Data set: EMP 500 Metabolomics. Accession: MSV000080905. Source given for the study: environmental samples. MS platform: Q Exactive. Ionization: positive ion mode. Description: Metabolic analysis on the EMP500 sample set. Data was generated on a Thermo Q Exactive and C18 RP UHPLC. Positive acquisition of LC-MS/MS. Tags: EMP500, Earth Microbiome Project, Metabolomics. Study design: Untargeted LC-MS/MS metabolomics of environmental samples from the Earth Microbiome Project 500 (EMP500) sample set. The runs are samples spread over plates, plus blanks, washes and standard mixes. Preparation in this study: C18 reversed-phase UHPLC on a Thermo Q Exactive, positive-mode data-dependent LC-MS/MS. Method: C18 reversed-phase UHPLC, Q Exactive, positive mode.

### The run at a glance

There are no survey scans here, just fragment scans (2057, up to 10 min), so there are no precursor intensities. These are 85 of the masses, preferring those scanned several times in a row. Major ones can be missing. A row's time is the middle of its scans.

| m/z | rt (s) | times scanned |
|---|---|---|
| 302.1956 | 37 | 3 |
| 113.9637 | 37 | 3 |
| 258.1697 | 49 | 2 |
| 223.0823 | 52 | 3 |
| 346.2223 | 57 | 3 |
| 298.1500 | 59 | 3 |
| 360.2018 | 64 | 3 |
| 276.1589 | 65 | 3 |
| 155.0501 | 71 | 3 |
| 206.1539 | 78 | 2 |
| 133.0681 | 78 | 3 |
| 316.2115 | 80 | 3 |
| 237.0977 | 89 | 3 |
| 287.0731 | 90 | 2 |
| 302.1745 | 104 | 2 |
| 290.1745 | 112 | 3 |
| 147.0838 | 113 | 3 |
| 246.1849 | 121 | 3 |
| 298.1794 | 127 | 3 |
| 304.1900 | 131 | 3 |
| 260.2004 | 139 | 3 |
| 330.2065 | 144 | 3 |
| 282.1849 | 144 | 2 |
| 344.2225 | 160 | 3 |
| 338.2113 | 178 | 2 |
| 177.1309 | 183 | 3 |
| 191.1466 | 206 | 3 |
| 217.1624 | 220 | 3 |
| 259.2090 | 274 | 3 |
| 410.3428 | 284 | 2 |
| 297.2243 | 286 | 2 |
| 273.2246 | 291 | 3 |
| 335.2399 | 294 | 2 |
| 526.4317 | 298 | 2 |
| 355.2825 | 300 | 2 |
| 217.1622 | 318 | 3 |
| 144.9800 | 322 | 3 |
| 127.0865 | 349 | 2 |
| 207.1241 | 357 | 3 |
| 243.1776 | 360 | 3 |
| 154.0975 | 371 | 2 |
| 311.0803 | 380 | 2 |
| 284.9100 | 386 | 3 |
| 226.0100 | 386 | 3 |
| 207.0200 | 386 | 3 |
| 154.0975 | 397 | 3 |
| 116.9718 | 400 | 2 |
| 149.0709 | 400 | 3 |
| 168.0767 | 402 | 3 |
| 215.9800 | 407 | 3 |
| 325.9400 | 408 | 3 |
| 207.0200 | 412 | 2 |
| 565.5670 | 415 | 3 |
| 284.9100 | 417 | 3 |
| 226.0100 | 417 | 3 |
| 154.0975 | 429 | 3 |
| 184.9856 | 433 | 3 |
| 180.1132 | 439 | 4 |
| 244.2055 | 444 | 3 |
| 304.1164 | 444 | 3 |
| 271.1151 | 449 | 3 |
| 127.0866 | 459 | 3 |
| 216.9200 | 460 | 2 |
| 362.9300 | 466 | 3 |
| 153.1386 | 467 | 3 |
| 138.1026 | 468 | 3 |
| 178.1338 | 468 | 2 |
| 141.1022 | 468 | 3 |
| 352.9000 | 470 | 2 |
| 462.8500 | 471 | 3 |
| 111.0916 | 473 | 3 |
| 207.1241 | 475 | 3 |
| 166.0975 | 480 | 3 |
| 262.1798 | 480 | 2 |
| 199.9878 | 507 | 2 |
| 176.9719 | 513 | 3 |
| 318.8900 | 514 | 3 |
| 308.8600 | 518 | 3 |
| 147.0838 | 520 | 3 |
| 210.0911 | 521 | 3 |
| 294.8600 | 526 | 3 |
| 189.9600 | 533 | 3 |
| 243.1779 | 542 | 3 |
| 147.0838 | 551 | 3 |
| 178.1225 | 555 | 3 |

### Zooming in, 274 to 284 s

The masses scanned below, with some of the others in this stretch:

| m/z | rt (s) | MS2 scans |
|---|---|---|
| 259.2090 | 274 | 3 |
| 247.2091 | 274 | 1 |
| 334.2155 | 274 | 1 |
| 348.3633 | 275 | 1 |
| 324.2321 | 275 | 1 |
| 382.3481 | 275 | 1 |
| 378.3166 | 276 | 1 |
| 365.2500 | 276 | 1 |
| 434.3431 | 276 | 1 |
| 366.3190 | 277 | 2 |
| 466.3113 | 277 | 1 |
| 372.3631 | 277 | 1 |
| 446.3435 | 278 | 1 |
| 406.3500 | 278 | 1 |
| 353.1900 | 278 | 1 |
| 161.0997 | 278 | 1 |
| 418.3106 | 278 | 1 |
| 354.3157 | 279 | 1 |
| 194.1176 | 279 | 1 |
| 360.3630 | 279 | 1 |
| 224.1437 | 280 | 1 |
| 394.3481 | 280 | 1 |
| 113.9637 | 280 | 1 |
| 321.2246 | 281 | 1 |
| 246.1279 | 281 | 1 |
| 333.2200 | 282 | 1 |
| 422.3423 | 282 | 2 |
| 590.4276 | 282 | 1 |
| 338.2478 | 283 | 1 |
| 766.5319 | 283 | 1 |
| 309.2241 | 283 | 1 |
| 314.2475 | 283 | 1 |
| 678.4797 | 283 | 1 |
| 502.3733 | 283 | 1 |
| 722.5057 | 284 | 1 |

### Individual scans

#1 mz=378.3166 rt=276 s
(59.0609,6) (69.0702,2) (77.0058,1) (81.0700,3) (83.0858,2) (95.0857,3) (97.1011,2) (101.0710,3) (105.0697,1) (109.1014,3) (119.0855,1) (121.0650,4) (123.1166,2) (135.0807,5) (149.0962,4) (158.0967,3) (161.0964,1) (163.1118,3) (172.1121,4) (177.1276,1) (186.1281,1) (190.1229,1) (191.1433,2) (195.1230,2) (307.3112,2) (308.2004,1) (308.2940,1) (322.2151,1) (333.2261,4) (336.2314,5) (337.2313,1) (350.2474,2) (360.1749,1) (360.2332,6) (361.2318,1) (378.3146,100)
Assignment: Small ions: 172.1121 C12H14N+, 158.0967 C11H12N+, 123.1166 C9H15+, 119.0855 C9H11+, 109.1014 C8H13+, 105.0697 C8H9+, 101.0710 C4H9N2O+, 97.1011 C7H13+, 95.0857 C7H11+, 83.0858 C6H11+, 81.0700 C6H9+, 69.0702 C5H9+, 59.0609 C2H7N2+.

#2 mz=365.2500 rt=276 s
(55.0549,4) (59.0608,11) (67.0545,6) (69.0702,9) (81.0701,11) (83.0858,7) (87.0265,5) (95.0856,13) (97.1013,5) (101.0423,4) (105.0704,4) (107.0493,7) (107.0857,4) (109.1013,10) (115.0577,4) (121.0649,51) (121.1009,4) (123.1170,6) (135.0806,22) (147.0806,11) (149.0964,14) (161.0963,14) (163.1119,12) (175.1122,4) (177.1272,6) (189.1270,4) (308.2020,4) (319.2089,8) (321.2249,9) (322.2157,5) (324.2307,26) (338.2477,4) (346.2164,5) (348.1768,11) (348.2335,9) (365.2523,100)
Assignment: Neutral losses: C2H6O to 319.2089. Small ions: 123.1170 C9H15+, 121.1009 C9H13+, 109.1013 C8H13+, 107.0857 C8H11+, 105.0704 C8H9+, 97.1013 C7H13+, 95.0856 C7H11+, 83.0858 C6H11+, 81.0701 C6H9+, 69.0702 C5H9+, 67.0545 C5H7+, 59.0608 C2H7N2+, 55.0549 C4H7+.

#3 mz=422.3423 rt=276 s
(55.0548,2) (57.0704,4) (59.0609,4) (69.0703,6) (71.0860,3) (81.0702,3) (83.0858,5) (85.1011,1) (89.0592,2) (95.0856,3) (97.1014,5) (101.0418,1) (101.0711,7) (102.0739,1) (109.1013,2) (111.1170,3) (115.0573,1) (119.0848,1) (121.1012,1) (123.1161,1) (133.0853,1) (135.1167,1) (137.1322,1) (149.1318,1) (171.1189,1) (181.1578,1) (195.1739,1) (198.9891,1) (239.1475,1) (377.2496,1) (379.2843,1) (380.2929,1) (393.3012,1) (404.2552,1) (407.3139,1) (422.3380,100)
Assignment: Small ions: 137.1322 C10H17+, 135.1167 C10H15+, 121.1012 C9H13+, 111.1170 C8H15+, 109.1013 C8H13+, 101.0711 C4H9N2O+, 97.1014 C7H13+, 95.0856 C7H11+, 89.0592 C4H9O2+, 85.1011 C6H13+, 83.0858 C6H11+, 81.0702 C6H9+, 71.0860 C5H11+, 69.0703 C5H9+, 59.0609 C2H7N2+, 57.0704 C4H9+, 55.0548 C4H7+. Possible markers: 89.0592 (polyethylene glycol unit).

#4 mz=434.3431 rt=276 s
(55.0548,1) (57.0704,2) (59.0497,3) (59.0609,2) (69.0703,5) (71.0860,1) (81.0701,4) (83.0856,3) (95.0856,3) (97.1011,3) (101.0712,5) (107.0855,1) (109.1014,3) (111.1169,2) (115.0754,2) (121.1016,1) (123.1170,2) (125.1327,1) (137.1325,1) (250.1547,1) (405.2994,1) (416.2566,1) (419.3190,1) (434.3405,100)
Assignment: Small ions: 137.1325 C10H17+, 125.1327 C9H17+, 123.1170 C9H15+, 121.1016 C9H13+, 111.1169 C8H15+, 109.1014 C8H13+, 107.0855 C8H11+, 101.0712 C4H9N2O+, 97.1011 C7H13+, 95.0856 C7H11+, 83.0856 C6H11+, 81.0701 C6H9+, 71.0860 C5H11+, 69.0703 C5H9+, 59.0609 C2H7N2+, 59.0497 C3H7O+, 57.0704 C4H9+, 55.0548 C4H7+.

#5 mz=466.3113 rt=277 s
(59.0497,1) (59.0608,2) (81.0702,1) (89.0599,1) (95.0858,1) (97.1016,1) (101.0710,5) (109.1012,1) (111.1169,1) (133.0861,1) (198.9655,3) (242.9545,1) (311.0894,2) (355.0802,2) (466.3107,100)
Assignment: Small ions: 111.1169 C8H15+, 109.1012 C8H13+, 101.0710 C4H9N2O+, 97.1016 C7H13+, 95.0858 C7H11+, 89.0599 C4H9O2+, 81.0702 C6H9+, 59.0608 C2H7N2+, 59.0497 C3H7O+. Possible markers: 89.0599 (polyethylene glycol unit).

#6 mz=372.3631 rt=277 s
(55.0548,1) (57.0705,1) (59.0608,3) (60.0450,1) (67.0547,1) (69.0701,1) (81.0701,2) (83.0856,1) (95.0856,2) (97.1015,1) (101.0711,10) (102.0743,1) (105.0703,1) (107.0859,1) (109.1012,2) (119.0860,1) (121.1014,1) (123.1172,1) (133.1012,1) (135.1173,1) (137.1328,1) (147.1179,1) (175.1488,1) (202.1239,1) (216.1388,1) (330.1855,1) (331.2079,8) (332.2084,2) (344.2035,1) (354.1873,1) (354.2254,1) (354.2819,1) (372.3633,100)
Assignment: Small ions: 147.1179 C11H15+, 137.1328 C10H17+, 135.1173 C10H15+, 133.1012 C10H13+, 123.1172 C9H15+, 121.1014 C9H13+, 119.0860 C9H11+, 109.1012 C8H13+, 107.0859 C8H11+, 105.0703 C8H9+, 101.0711 C4H9N2O+, 97.1015 C7H13+, 95.0856 C7H11+, 83.0856 C6H11+, 81.0701 C6H9+, 69.0701 C5H9+, 67.0547 C5H7+, 60.0450 C2H6NO+, 59.0608 C2H7N2+, 57.0705 C4H9+, 55.0548 C4H7+.

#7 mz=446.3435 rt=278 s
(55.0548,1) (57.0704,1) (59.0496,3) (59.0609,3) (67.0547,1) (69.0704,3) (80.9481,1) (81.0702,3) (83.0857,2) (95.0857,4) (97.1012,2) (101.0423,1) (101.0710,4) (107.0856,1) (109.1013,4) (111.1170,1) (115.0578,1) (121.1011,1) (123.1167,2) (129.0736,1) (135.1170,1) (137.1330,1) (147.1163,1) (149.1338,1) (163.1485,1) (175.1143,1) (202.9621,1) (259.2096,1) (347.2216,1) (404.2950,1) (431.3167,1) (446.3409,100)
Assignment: Neutral losses: C3H6 to 404.2950. Small ions: 163.1485 C12H19+, 147.1163 C11H15+, 137.1330 C10H17+, 135.1170 C10H15+, 123.1167 C9H15+, 121.1011 C9H13+, 111.1170 C8H15+, 109.1013 C8H13+, 107.0856 C8H11+, 101.0710 C4H9N2O+, 97.1012 C7H13+, 95.0857 C7H11+, 83.0857 C6H11+, 81.0702 C6H9+, 69.0704 C5H9+, 67.0547 C5H7+, 59.0609 C2H7N2+, 59.0496 C3H7O+, 57.0704 C4H9+, 55.0548 C4H7+.

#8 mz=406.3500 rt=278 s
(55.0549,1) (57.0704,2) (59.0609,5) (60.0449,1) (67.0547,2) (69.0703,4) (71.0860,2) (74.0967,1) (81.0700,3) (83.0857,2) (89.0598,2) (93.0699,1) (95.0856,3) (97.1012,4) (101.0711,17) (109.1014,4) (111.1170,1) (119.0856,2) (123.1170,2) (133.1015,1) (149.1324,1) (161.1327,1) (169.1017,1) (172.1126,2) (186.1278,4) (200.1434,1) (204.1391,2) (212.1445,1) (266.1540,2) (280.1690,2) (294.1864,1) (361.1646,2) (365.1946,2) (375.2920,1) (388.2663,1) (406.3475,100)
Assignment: Small ions: 172.1126 C12H14N+, 169.1017 C13H13+, 161.1327 C12H17+, 123.1170 C9H15+, 119.0856 C9H11+, 109.1014 C8H13+, 101.0711 C4H9N2O+, 97.1012 C7H13+, 95.0856 C7H11+, 89.0598 C4H9O2+, 83.0857 C6H11+, 81.0700 C6H9+, 71.0860 C5H11+, 69.0703 C5H9+, 67.0547 C5H7+, 60.0449 C2H6NO+, 59.0609 C2H7N2+, 57.0704 C4H9+, 55.0549 C4H7+.

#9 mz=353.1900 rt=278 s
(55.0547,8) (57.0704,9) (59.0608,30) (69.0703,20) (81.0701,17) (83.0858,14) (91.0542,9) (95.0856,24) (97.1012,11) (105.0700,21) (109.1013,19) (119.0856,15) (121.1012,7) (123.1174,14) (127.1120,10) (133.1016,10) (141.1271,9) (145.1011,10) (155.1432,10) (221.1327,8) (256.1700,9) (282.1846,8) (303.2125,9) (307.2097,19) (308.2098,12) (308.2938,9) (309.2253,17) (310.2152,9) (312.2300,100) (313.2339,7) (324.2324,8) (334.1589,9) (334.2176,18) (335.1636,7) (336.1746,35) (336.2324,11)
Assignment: Small ions: 145.1011 C11H13+, 133.1016 C10H13+, 123.1174 C9H15+, 121.1012 C9H13+, 119.0856 C9H11+, 109.1013 C8H13+, 105.0700 C8H9+, 97.1012 C7H13+, 95.0856 C7H11+, 91.0542 C7H7+, 83.0858 C6H11+, 81.0701 C6H9+, 69.0703 C5H9+, 59.0608 C2H7N2+, 57.0704 C4H9+, 55.0547 C4H7+.

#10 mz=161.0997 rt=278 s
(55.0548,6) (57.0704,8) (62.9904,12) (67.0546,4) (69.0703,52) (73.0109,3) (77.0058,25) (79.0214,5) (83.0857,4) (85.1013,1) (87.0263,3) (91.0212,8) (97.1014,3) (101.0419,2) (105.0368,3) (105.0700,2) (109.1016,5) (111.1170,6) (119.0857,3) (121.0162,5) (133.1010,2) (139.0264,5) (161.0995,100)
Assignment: C8H17OS+; most likely C8H16OS as [M+H]+. No structure assigned. Confidence 0.84.
Peaks: m/z 55.0548 C4H7+ | m/z 57.0704 C4H9+ | m/z 62.9904 CH3OS+ (loss of C7H14) | m/z 67.0546 C5H7+ | m/z 69.0703 C5H9+ (loss of C3H8OS) | m/z 73.0109 C3H5S+ (loss of C5H12O) | m/z 77.0058 C2H5OS+ (loss of C6H12) | m/z 79.0214 C2H7OS+ (loss of C6H10) | m/z 83.0857 C6H11+ (loss of C2H6OS) | m/z 87.0263 C4H7S+ (loss of C4H10O) | m/z 91.0212 C3H7OS+ (loss of C5H10) | m/z 97.1014 C7H13+ (loss of CH4OS) | m/z 101.0419 C5H9S+ (loss of C3H8O) | m/z 105.0368 C4H9OS+ (loss of C4H8) | m/z 109.1016 C8H13+ | m/z 111.1170 C8H15+ (loss of H2OS) | m/z 161.0995 C8H17OS+ (precursor)
Structure candidates for C8H16OS [M+H]+, most likely first: 22% 1-sulfinyloctane, CCCCCCCC=S=O | 4% 3-butyl-1-oxido-2,3,4,5-tetrahydrothiophen-1-ium, CCCCC1CC[S+]([O-])C1 | 4% 2,4,6-trimethylthiane 1-oxide, CC1CC(C)S(=O)C(C)C1 | 70% not listed

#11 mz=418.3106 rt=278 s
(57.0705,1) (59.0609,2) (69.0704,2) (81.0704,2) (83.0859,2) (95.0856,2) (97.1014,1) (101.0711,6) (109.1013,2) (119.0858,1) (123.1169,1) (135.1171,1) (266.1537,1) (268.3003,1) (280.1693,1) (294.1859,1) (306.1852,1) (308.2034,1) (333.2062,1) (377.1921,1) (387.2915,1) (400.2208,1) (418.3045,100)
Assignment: Small ions: 135.1171 C10H15+, 123.1169 C9H15+, 119.0858 C9H11+, 109.1013 C8H13+, 101.0711 C4H9N2O+, 97.1014 C7H13+, 95.0856 C7H11+, 83.0859 C6H11+, 81.0704 C6H9+, 69.0704 C5H9+, 59.0609 C2H7N2+, 57.0705 C4H9+.

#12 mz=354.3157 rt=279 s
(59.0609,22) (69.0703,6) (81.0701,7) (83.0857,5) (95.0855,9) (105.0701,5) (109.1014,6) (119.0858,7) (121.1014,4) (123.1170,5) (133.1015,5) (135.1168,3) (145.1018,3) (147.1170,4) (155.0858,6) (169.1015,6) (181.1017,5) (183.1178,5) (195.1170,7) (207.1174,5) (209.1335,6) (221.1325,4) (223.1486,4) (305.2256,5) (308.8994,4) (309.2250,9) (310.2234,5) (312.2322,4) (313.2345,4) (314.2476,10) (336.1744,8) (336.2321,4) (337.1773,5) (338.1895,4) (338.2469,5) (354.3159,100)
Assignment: Small ions: 169.1015 C13H13+, 155.0858 C12H11+, 147.1170 C11H15+, 145.1018 C11H13+, 135.1168 C10H15+, 133.1015 C10H13+, 123.1170 C9H15+, 121.1014 C9H13+, 119.0858 C9H11+, 109.1014 C8H13+, 105.0701 C8H9+, 95.0855 C7H11+, 83.0857 C6H11+, 81.0701 C6H9+, 69.0703 C5H9+, 59.0609 C2H7N2+.

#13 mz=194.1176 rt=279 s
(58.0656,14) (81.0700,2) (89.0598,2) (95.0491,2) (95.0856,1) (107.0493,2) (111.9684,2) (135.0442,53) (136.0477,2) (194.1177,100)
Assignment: C11H16NO2+; most likely C11H16NO2 as [M]+. No structure assigned. Confidence 0.88.
Peaks: m/z 58.0656 C3H8N+ | m/z 107.0493 C7H7O+ (loss of C4H9NO) | m/z 135.0442 C8H7O2+ (loss of C3H9N) | m/z 194.1177 C11H16NO2+ (precursor)
Structure candidates for C11H16NO2 [M]+, most likely first: 57% (4-carboxyphenyl)methyl-trimethylazanium, C[N+](C)(C)Cc1ccc(C(=O)O)cc1 | 6% (3-carboxyphenyl)methyl-trimethylazanium, C[N+](C)(C)Cc1cccc(C(=O)O)c1 | 37% not listed

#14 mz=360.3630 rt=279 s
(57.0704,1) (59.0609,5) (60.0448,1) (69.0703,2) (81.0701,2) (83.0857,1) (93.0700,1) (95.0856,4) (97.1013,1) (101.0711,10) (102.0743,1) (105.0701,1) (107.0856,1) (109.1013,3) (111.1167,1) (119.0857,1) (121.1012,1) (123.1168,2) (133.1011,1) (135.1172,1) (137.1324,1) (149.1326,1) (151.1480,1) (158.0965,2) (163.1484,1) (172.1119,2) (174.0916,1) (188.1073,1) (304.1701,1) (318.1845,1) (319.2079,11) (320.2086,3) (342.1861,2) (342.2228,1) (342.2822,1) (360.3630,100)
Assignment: Tentative composition C25H46N+. This spectrum alone may not be enough to confirm it.

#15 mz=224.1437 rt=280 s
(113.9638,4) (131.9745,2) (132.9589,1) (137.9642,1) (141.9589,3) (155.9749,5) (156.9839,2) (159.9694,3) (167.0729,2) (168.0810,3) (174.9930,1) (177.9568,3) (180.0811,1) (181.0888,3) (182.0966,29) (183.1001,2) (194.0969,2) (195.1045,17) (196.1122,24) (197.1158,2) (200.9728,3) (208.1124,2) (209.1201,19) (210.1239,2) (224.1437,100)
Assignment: C16H18N+; most likely C16H17N as [M+H]+. No structure assigned. Confidence 0.93.
Peaks: m/z 168.0810 C12H10N+ (loss of C4H8) | m/z 182.0966 C13H12N+ (loss of C3H6) | m/z 194.0969 C14H12N+ (loss of C2H6) | m/z 195.1045 C14H13N+• | m/z 196.1122 C14H14N+ (loss of C2H4) | m/z 208.1124 C15H14N+ (loss of CH4) | m/z 209.1201 C15H15N+• | m/z 224.1437 C16H18N+ (precursor)

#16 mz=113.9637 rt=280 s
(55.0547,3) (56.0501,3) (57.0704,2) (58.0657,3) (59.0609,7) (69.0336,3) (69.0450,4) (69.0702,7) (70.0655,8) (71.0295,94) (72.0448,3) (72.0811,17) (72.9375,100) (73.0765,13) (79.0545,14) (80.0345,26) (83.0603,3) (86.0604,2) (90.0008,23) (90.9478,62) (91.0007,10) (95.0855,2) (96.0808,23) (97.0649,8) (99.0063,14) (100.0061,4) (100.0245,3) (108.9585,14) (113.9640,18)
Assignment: Unassigned.

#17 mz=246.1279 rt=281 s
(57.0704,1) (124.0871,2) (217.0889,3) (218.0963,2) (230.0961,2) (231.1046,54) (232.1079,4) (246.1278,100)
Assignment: C18H16N+; most likely C18H15N as [M+H]+. No structure assigned. Confidence 0.95.
Peaks: m/z 231.1046 C17H13N+• | m/z 246.1278 C18H16N+ (precursor)
Structure candidates for C18H15N [M+H]+, most likely first: 12% 6,11-dimethyl-5H-benzo[b]carbazole, Cc1c2ccccc2c(C)c2c1[nH]c1ccccc12 | 4% 5,6-dimethylbenzo[b]carbazole, Cc1c2ccccc2cc2c3ccccc3n(C)c12 | 4% 5-ethyl-11H-benzo[a]carbazole, CCc1cc2c3ccccc3[nH]c2c2ccccc12 | 80% not listed

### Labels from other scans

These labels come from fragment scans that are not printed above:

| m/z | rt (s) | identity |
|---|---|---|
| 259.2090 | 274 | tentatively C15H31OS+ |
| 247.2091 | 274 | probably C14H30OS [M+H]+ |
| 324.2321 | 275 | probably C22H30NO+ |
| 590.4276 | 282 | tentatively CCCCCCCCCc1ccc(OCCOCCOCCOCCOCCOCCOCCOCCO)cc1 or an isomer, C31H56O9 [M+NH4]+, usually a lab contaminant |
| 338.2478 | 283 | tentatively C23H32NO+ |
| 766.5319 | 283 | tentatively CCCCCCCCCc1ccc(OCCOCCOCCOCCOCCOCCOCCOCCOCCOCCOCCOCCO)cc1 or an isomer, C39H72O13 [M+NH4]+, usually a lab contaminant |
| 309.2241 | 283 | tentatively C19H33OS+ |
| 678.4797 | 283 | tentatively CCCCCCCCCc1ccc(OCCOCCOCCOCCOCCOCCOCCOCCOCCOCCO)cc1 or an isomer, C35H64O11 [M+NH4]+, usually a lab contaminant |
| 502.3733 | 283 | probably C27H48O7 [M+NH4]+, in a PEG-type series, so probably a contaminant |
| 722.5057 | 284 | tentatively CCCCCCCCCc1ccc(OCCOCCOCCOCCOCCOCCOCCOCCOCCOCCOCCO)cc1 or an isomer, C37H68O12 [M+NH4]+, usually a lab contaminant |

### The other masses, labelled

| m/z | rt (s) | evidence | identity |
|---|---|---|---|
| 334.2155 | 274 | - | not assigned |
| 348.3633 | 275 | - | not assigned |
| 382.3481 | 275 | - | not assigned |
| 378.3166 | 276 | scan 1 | not assigned |
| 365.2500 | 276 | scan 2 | not assigned |
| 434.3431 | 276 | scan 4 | not assigned |
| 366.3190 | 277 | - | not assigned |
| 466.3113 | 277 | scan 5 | not assigned |
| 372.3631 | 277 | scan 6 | not assigned |
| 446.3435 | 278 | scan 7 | not assigned |
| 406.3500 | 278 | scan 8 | not assigned |
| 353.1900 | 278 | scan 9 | not assigned |
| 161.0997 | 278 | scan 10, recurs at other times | probably C8H16OS [M+H]+ (perhaps background, or a peak's tail) |
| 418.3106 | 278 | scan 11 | not assigned |
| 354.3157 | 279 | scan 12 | not assigned |
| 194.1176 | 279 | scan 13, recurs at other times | probably C11H16NO2 [M]+ (perhaps background, or a peak's tail) |
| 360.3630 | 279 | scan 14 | tentatively C25H46N+ |
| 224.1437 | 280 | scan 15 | probably C16H17N [M+H]+ |
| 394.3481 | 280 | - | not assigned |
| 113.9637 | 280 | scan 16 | not assigned |
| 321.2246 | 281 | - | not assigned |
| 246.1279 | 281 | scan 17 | probably C18H15N [M+H]+ |
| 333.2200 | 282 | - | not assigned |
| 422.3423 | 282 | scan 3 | not assigned |
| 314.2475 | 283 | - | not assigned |